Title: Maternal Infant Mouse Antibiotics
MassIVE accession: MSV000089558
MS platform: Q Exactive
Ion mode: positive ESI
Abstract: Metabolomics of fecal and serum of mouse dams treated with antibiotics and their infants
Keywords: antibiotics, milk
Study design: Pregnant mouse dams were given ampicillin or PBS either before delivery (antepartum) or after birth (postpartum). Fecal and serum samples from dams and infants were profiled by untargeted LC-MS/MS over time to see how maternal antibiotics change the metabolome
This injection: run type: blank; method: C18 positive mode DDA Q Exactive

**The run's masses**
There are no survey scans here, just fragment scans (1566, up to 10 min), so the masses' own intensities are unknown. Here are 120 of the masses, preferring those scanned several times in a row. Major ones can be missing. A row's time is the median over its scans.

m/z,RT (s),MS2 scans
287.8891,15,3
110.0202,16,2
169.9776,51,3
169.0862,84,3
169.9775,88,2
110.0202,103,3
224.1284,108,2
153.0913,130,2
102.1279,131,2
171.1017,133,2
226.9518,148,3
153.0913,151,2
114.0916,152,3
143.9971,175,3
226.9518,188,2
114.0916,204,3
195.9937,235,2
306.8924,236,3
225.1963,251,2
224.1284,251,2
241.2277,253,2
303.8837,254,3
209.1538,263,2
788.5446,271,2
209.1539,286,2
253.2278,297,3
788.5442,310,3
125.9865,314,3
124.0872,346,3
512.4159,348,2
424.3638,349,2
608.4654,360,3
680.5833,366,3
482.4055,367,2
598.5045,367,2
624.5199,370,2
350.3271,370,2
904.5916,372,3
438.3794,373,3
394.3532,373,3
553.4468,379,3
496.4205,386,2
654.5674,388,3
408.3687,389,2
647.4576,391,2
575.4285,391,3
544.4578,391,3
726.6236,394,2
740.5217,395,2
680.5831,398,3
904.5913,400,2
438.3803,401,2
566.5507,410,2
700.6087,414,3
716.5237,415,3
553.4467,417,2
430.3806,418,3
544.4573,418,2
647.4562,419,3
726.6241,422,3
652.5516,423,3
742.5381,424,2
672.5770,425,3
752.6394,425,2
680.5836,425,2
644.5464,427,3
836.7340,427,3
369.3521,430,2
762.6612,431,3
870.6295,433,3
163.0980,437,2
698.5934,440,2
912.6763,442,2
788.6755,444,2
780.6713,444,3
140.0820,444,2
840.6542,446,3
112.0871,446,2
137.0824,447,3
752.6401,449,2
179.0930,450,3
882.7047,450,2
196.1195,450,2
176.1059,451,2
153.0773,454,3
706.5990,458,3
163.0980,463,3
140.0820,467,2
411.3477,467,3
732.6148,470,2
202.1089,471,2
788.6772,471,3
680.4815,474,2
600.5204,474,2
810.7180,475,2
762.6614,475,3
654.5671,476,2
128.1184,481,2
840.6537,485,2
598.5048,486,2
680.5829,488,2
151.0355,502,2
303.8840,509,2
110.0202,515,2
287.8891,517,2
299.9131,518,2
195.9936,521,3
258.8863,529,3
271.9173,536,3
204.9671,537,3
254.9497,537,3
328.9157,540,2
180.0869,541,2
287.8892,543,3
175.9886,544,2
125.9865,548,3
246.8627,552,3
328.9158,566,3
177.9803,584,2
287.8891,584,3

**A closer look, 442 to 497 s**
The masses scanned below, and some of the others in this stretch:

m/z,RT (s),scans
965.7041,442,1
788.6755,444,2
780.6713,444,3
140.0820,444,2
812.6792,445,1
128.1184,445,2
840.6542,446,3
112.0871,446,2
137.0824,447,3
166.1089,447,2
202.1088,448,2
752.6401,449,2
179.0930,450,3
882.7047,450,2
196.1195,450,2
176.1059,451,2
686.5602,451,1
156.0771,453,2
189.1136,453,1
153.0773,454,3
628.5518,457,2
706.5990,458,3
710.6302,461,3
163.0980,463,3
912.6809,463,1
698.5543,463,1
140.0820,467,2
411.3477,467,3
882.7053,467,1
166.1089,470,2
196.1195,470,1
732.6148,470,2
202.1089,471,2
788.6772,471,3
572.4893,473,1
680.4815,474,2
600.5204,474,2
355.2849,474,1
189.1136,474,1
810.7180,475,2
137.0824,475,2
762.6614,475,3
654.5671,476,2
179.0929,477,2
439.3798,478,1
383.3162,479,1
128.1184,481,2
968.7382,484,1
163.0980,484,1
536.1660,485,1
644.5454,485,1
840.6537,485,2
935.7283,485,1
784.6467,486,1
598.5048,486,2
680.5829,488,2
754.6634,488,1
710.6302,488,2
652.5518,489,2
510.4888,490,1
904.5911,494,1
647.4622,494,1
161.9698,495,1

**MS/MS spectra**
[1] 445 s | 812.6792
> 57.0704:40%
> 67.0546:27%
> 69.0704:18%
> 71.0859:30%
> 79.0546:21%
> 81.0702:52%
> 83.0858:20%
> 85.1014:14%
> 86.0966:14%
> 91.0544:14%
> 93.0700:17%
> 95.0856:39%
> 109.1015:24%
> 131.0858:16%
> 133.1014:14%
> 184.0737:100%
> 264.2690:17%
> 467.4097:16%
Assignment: By mass alone: 133.1014 C10H13+, 131.0858 C10H11+, 109.1015 C8H13+, 95.0856 C7H11+, 93.0700 C7H9+, 91.0544 C7H7+, 86.0966 C5H12N+, 85.1014 C6H13+, 83.0858 C6H11+, 81.0702 C6H9+, 79.0546 C6H7+, 71.0859 C5H11+, 69.0704 C5H9+, 67.0546 C5H7+, 57.0704 C4H9+. Formula: undetermined. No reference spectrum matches.

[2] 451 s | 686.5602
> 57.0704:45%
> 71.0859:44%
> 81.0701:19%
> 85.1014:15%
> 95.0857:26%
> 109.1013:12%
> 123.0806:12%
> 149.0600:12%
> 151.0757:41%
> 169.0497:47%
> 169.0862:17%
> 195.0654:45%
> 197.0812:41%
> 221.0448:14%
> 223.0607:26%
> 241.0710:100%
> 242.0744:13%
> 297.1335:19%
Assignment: Tentative composition C39H76NO8+.
Peak formulas, by exact mass:
297.1335 C15H21O6+
241.0710 C11H13O6+
223.0607 C11H11O5+
221.0448 C11H9O5+
197.0812 C10H13O4+
195.0654 C10H11O4+
169.0862 C9H13O3+
169.0497 C8H9O4+
151.0757 C9H11O2+
149.0600 C9H9O2+
123.0806 C8H11O+
109.1013 C8H13+
95.0857 C7H11+
85.1014 C6H13+
81.0701 C6H9+
71.0859 C5H11+
57.0704 C4H9+

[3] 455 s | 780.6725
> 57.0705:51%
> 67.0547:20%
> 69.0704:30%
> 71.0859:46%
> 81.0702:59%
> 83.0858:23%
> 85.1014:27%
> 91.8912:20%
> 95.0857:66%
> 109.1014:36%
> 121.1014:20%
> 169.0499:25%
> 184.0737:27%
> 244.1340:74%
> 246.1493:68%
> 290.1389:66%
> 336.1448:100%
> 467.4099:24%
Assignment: Tentative composition C47H90NO7+. This scan alone may not settle the call.
Peak formulas, by exact mass:
467.4099 C29H55O4+
290.1389 C16H20NO4+
246.1493 C15H20NO2+
244.1340 C15H18NO2+
169.0499 C8H9O4+
121.1014 C9H13+
109.1014 C8H13+
95.0857 C7H11+
85.1014 C6H13+
83.0858 C6H11+
81.0702 C6H9+
71.0859 C5H11+
69.0704 C5H9+
67.0547 C5H7+
57.0705 C4H9+

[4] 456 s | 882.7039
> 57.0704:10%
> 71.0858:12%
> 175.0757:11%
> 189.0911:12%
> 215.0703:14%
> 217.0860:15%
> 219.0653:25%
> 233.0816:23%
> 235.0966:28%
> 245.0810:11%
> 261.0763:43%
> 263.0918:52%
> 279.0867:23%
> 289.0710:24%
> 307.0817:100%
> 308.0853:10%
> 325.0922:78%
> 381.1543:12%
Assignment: By mass alone: 71.0858 C5H11+, 57.0704 C4H9+. Formula: undetermined. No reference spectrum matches.

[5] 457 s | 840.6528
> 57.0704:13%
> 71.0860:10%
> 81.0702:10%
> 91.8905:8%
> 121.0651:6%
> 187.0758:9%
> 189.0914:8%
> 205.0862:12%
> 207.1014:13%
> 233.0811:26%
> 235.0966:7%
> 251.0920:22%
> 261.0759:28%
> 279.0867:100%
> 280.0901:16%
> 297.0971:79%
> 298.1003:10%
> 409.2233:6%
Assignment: By mass alone: 121.0651 C8H9O+, 81.0702 C6H9+, 71.0860 C5H11+, 57.0704 C4H9+. Formula: undetermined. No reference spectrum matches.

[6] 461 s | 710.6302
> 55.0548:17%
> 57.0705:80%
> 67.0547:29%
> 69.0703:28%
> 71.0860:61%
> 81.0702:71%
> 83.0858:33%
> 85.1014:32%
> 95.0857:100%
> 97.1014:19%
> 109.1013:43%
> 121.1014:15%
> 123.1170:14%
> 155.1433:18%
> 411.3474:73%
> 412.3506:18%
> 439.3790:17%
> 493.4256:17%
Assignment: C43H84NO6+; most likely C43H80O6 as [M+NH4]+. No structure assigned. Class: Glycerolipids.
Peak formulas, by exact mass:
493.4256 C31H57O4+
439.3790 C27H51O4+
411.3474 C25H47O4+
155.1433 C10H19O+
123.1170 C9H15+
121.1014 C9H13+
109.1013 C8H13+
97.1014 C7H13+
95.0857 C7H11+
85.1014 C6H13+
83.0858 C6H11+
81.0702 C6H9+
71.0860 C5H11+
69.0703 C5H9+
67.0547 C5H7+
57.0705 C4H9+
55.0548 C4H7+

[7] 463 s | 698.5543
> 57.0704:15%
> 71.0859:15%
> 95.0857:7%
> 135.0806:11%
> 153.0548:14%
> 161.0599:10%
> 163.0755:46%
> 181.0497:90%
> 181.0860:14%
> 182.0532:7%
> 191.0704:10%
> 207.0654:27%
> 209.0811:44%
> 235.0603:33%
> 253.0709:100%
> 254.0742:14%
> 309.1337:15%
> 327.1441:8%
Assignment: By mass alone: 153.0548 C8H9O3+, 135.0806 C9H11O+, 95.0857 C7H11+, 71.0859 C5H11+, 57.0704 C4H9+. Formula: undetermined. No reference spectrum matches.

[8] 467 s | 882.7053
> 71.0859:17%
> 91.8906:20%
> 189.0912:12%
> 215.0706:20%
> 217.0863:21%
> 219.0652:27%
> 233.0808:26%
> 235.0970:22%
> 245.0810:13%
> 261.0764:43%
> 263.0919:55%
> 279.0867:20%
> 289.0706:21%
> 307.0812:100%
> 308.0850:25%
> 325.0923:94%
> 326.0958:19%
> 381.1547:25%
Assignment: By mass alone: 71.0859 C5H11+. Formula: undetermined. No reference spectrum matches.

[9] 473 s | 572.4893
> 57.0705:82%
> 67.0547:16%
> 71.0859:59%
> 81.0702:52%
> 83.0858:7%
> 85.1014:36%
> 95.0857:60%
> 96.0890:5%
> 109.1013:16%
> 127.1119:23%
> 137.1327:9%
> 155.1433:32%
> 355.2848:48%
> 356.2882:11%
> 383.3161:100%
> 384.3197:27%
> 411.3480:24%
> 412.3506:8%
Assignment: Lipid: TG 30:0 (C33H62O6, [M+NH4]+). Only the total of carbons and double bonds is known.
Peak formulas, by exact mass:
411.3480 C25H47O4+
383.3161 C23H43O4+
355.2848 C21H39O4+
155.1433 C10H19O+
137.1327 C10H17+
127.1119 C8H15O+
109.1013 C8H13+
95.0857 C7H11+
85.1014 C6H13+
83.0858 C6H11+
81.0702 C6H9+
71.0859 C5H11+
67.0547 C5H7+
57.0705 C4H9+

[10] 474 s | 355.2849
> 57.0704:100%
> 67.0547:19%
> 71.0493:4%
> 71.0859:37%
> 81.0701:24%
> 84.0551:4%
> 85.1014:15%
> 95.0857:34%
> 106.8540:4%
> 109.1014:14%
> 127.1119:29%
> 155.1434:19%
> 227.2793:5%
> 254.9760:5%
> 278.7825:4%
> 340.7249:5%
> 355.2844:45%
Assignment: Composition C21H39O4+; not identified further. Class: Glycerolipids.
Peak formulas, by exact mass:
355.2844 C21H39O4+ precursor
155.1434 C10H19O+
127.1119 C8H15O+
109.1014 C8H13+
95.0857 C7H11+
85.1014 C6H13+
81.0701 C6H9+
71.0859 C5H11+
71.0493 C4H7O+
67.0547 C5H7+
57.0704 C4H9+

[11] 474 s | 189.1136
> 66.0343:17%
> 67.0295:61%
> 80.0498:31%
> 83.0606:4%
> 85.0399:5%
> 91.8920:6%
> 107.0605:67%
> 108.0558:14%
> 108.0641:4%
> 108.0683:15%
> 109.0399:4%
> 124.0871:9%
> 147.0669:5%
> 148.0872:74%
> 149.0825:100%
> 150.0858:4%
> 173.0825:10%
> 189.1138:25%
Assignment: Composition C10H13N4+; not identified further.
Peak formulas, by exact mass:
189.1138 C10H13N4+ precursor
173.0825 C9H9N4+ (loss of CH4)
149.0825 C7H9N4+ (loss of C3H4)
148.0872 C8H10N3+ (loss of C2H3N)
147.0669 C7H7N4+ (loss of C3H6)
124.0871 C6H10N3+ (loss of C4H3N)
108.0683 C6H8N2+•
108.0558 C5H6N3+ (loss of C5H7N)
107.0605 C6H7N2+ (loss of C4H6N2)
83.0606 C4H7N2+
80.0498 C5H6N+
67.0295 C3H3N2+
66.0343 C4H4N+

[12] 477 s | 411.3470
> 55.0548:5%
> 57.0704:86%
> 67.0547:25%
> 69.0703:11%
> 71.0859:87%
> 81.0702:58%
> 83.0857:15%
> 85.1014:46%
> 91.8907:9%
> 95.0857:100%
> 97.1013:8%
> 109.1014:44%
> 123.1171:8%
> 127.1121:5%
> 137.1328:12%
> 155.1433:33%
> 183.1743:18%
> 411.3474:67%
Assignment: Composition C25H47O4+; not identified further. Class: Glycerolipids. May be an in-source fragment.
Peak formulas, by exact mass:
411.3474 C25H47O4+ precursor
183.1743 C12H23O+
155.1433 C10H19O+
137.1328 C10H17+
127.1121 C8H15O+
123.1171 C9H15+
109.1014 C8H13+
97.1013 C7H13+
95.0857 C7H11+
85.1014 C6H13+
83.0857 C6H11+
81.0702 C6H9+
71.0859 C5H11+
69.0703 C5H9+
67.0547 C5H7+
57.0704 C4H9+
55.0548 C4H7+

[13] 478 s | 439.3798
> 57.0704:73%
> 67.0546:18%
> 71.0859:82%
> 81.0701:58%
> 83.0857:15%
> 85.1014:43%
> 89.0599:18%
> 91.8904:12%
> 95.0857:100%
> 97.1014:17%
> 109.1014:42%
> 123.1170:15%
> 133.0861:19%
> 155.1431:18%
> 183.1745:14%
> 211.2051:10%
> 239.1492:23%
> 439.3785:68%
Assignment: C27H51O4+; most likely C27H52O5 as [M+H-H2O]+. No structure assigned. Class: Glycerolipids.
Peak formulas, by exact mass:
439.3785 C27H51O4+ precursor
211.2051 C14H27O+
183.1745 C12H23O+
155.1431 C10H19O+
123.1170 C9H15+
109.1014 C8H13+
97.1014 C7H13+
95.0857 C7H11+
85.1014 C6H13+
83.0857 C6H11+
81.0701 C6H9+
71.0859 C5H11+
67.0546 C5H7+
57.0704 C4H9+

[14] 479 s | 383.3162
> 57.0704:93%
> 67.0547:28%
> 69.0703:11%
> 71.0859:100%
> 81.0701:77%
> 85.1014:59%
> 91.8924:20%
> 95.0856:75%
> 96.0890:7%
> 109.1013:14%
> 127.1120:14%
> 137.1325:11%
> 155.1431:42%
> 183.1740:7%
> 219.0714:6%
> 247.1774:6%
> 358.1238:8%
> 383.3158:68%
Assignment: Composition C23H43O4+; not identified further. Class: Glycerolipids. May be an in-source fragment.
Peak formulas, by exact mass:
383.3158 C23H43O4+ precursor
183.1740 C12H23O+
155.1431 C10H19O+
137.1325 C10H17+
127.1120 C8H15O+
109.1013 C8H13+
95.0856 C7H11+
85.1014 C6H13+
81.0701 C6H9+
71.0859 C5H11+
69.0703 C5H9+
67.0547 C5H7+
57.0704 C4H9+

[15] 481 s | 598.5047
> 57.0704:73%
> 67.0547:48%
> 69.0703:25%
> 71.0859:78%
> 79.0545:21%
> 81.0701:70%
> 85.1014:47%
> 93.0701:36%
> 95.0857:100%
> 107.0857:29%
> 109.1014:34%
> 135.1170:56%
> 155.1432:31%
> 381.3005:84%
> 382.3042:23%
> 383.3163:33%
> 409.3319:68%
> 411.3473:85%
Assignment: [M+NH4]+ of TG 32:1, C35H64O6 (rule-based lipid annotation). Only the total of carbons and double bonds is known.
Peak formulas, by exact mass:
411.3473 C25H47O4+
409.3319 C25H45O4+
383.3163 C23H43O4+
381.3005 C23H41O4+
155.1432 C10H19O+
135.1170 C10H15+
109.1014 C8H13+
107.0857 C8H11+
95.0857 C7H11+
93.0701 C7H9+
85.1014 C6H13+
81.0701 C6H9+
79.0545 C6H7+
71.0859 C5H11+
69.0703 C5H9+
67.0547 C5H7+
57.0704 C4H9+

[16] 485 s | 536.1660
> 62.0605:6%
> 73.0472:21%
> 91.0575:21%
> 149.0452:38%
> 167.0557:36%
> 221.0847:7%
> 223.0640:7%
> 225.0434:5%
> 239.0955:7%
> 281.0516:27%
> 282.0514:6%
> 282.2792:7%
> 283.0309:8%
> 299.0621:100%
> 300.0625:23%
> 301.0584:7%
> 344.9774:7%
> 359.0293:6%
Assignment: By mass alone: 149.0452 C5H9O5+, 62.0605 C2H8NO+. Formula: undetermined. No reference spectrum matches.

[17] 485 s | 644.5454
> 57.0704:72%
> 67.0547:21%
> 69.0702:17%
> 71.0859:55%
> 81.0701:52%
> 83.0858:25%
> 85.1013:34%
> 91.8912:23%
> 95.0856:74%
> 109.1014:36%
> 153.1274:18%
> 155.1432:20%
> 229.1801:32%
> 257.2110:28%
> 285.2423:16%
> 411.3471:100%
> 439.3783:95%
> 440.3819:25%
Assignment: Tentative composition C37H74NO7+.
Peak formulas, by exact mass:
439.3783 C27H51O4+
411.3471 C25H47O4+
285.2423 C17H33O3+
257.2110 C15H29O3+
229.1801 C13H25O3+
155.1432 C10H19O+
153.1274 C10H17O+
109.1014 C8H13+
95.0856 C7H11+
85.1013 C6H13+
83.0858 C6H11+
81.0701 C6H9+
71.0859 C5H11+
69.0702 C5H9+
67.0547 C5H7+
57.0704 C4H9+

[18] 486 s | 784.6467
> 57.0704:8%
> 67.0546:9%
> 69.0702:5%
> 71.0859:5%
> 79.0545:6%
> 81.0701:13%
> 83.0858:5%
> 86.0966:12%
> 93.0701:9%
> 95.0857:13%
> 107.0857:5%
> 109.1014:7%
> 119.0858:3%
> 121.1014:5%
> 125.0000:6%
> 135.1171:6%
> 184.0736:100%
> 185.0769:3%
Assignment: By mass alone: 135.1171 C10H15+, 121.1014 C9H13+, 109.1014 C8H13+, 107.0857 C8H11+, 95.0857 C7H11+, 93.0701 C7H9+, 86.0966 C5H12N+, 81.0701 C6H9+, 79.0545 C6H7+, 69.0702 C5H9+, 67.0546 C5H7+. Formula: undetermined. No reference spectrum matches.

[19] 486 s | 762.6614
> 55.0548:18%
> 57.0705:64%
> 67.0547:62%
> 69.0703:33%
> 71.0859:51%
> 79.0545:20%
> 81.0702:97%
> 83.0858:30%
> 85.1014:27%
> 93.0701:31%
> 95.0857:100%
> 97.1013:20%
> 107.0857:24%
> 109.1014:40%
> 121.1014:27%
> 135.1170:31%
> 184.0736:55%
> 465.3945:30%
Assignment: [M+NH4]+ of TG 44:3, C47H84O6 (rule-based lipid annotation).
Peak formulas, by exact mass:
465.3945 C29H53O4+
135.1170 C10H15+
121.1014 C9H13+
109.1014 C8H13+
107.0857 C8H11+
97.1013 C7H13+
95.0857 C7H11+
93.0701 C7H9+
85.1014 C6H13+
83.0858 C6H11+
81.0702 C6H9+
79.0545 C6H7+
71.0859 C5H11+
69.0703 C5H9+
67.0547 C5H7+
57.0705 C4H9+
55.0548 C4H7+

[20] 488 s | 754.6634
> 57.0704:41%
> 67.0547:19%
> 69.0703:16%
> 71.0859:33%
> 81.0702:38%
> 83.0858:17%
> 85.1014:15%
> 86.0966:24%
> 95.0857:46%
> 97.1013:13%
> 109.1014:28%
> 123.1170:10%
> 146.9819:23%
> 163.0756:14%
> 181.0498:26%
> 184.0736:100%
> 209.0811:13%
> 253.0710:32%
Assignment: By mass alone: 123.1170 C9H15+, 109.1014 C8H13+, 97.1013 C7H13+, 95.0857 C7H11+, 86.0966 C5H12N+, 85.1014 C6H13+, 83.0858 C6H11+, 81.0702 C6H9+, 71.0859 C5H11+, 69.0703 C5H9+, 67.0547 C5H7+. Formula: undetermined. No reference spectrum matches.

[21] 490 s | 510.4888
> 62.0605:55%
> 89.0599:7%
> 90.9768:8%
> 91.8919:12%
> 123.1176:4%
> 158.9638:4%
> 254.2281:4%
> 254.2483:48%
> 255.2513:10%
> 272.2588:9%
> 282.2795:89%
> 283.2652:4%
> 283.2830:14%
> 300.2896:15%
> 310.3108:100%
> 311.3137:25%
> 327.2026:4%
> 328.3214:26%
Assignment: Composition C32H64NO3+; not identified further. Class: Fatty Acyls.
Peak formulas, by exact mass:
328.3214 C20H42NO2+
310.3108 C20H40NO+
300.2896 C18H38NO2+
282.2795 C18H36NO+
272.2588 C16H34NO2+
254.2483 C16H32NO+
62.0605 C2H8NO+

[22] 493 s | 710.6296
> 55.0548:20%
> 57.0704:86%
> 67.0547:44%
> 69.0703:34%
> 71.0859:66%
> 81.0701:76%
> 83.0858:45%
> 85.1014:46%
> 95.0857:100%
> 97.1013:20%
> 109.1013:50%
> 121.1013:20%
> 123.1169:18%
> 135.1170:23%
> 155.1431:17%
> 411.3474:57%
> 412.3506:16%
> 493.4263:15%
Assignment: C43H84NO6+; most likely C43H80O6 as [M+NH4]+. No structure assigned. Class: Glycerolipids.
Peak formulas, by exact mass:
493.4263 C31H57O4+
411.3474 C25H47O4+
155.1431 C10H19O+
135.1170 C10H15+
123.1169 C9H15+
121.1013 C9H13+
109.1013 C8H13+
97.1013 C7H13+
95.0857 C7H11+
85.1014 C6H13+
83.0858 C6H11+
81.0701 C6H9+
71.0859 C5H11+
69.0703 C5H9+
67.0547 C5H7+
57.0704 C4H9+
55.0548 C4H7+

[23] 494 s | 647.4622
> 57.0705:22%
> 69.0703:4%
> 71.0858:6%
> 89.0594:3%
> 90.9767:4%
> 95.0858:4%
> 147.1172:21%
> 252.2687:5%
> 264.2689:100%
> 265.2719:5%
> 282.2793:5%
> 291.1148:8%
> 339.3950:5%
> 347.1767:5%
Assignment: Tentative composition C42H64O3P+. This scan alone may not settle the call. Much of the strong signal is not assigned to this ion.

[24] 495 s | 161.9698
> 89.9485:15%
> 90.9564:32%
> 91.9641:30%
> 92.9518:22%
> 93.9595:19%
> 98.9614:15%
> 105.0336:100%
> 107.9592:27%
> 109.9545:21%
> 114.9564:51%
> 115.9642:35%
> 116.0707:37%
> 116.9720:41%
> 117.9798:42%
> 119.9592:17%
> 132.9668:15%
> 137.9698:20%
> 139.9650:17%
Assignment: Reads as inorganic or metal-containing ion.

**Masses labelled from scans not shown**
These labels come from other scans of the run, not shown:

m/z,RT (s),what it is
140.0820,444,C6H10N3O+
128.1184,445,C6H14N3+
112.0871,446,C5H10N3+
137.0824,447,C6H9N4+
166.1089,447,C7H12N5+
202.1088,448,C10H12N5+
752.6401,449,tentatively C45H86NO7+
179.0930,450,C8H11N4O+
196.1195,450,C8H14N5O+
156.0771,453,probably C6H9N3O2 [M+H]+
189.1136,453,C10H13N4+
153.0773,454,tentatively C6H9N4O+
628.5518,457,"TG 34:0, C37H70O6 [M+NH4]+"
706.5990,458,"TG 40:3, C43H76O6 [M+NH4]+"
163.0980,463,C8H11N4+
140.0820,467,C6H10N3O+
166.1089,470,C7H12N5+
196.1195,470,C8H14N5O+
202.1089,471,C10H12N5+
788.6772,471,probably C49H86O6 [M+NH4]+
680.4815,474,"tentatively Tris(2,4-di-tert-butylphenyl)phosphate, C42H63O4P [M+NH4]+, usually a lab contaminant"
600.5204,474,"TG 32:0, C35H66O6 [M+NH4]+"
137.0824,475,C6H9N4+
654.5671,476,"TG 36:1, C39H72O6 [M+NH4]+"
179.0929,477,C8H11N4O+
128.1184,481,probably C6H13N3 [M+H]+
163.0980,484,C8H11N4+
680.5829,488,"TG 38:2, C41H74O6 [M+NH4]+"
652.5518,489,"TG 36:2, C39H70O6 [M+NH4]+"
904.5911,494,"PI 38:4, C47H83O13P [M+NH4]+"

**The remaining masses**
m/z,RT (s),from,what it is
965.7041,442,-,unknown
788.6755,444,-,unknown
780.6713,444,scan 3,tentatively C47H90NO7+
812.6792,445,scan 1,unknown
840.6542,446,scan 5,unknown
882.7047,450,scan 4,unknown
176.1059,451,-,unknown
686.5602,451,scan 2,tentatively C39H76NO8+
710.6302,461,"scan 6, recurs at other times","probably C43H80O6 [M+NH4]+ (perhaps background, or a peak's tail)"
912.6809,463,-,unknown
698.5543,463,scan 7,unknown
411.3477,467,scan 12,C25H47O4+
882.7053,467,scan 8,unknown
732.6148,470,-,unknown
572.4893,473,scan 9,"TG 30:0, C33H62O6 [M+NH4]+"
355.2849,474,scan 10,C21H39O4+
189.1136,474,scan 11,C10H13N4+
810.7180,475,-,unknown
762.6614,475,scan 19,"TG 44:3, C47H84O6 [M+NH4]+"
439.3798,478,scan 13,probably C27H52O5 [M+H-H2O]+
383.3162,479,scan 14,C23H43O4+
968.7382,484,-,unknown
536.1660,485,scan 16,unknown
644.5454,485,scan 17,tentatively C37H74NO7+
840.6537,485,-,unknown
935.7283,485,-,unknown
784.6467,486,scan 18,unknown
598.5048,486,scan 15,"TG 32:1, C35H64O6 [M+NH4]+"
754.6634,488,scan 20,unknown
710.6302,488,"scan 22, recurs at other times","probably C43H80O6 [M+NH4]+ (perhaps background, or a peak's tail)"
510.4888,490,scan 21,C32H64NO3+
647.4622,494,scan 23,tentatively C42H64O3P+ (the spectrum may be mixed)
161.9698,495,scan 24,probably an inorganic or metal-containing ion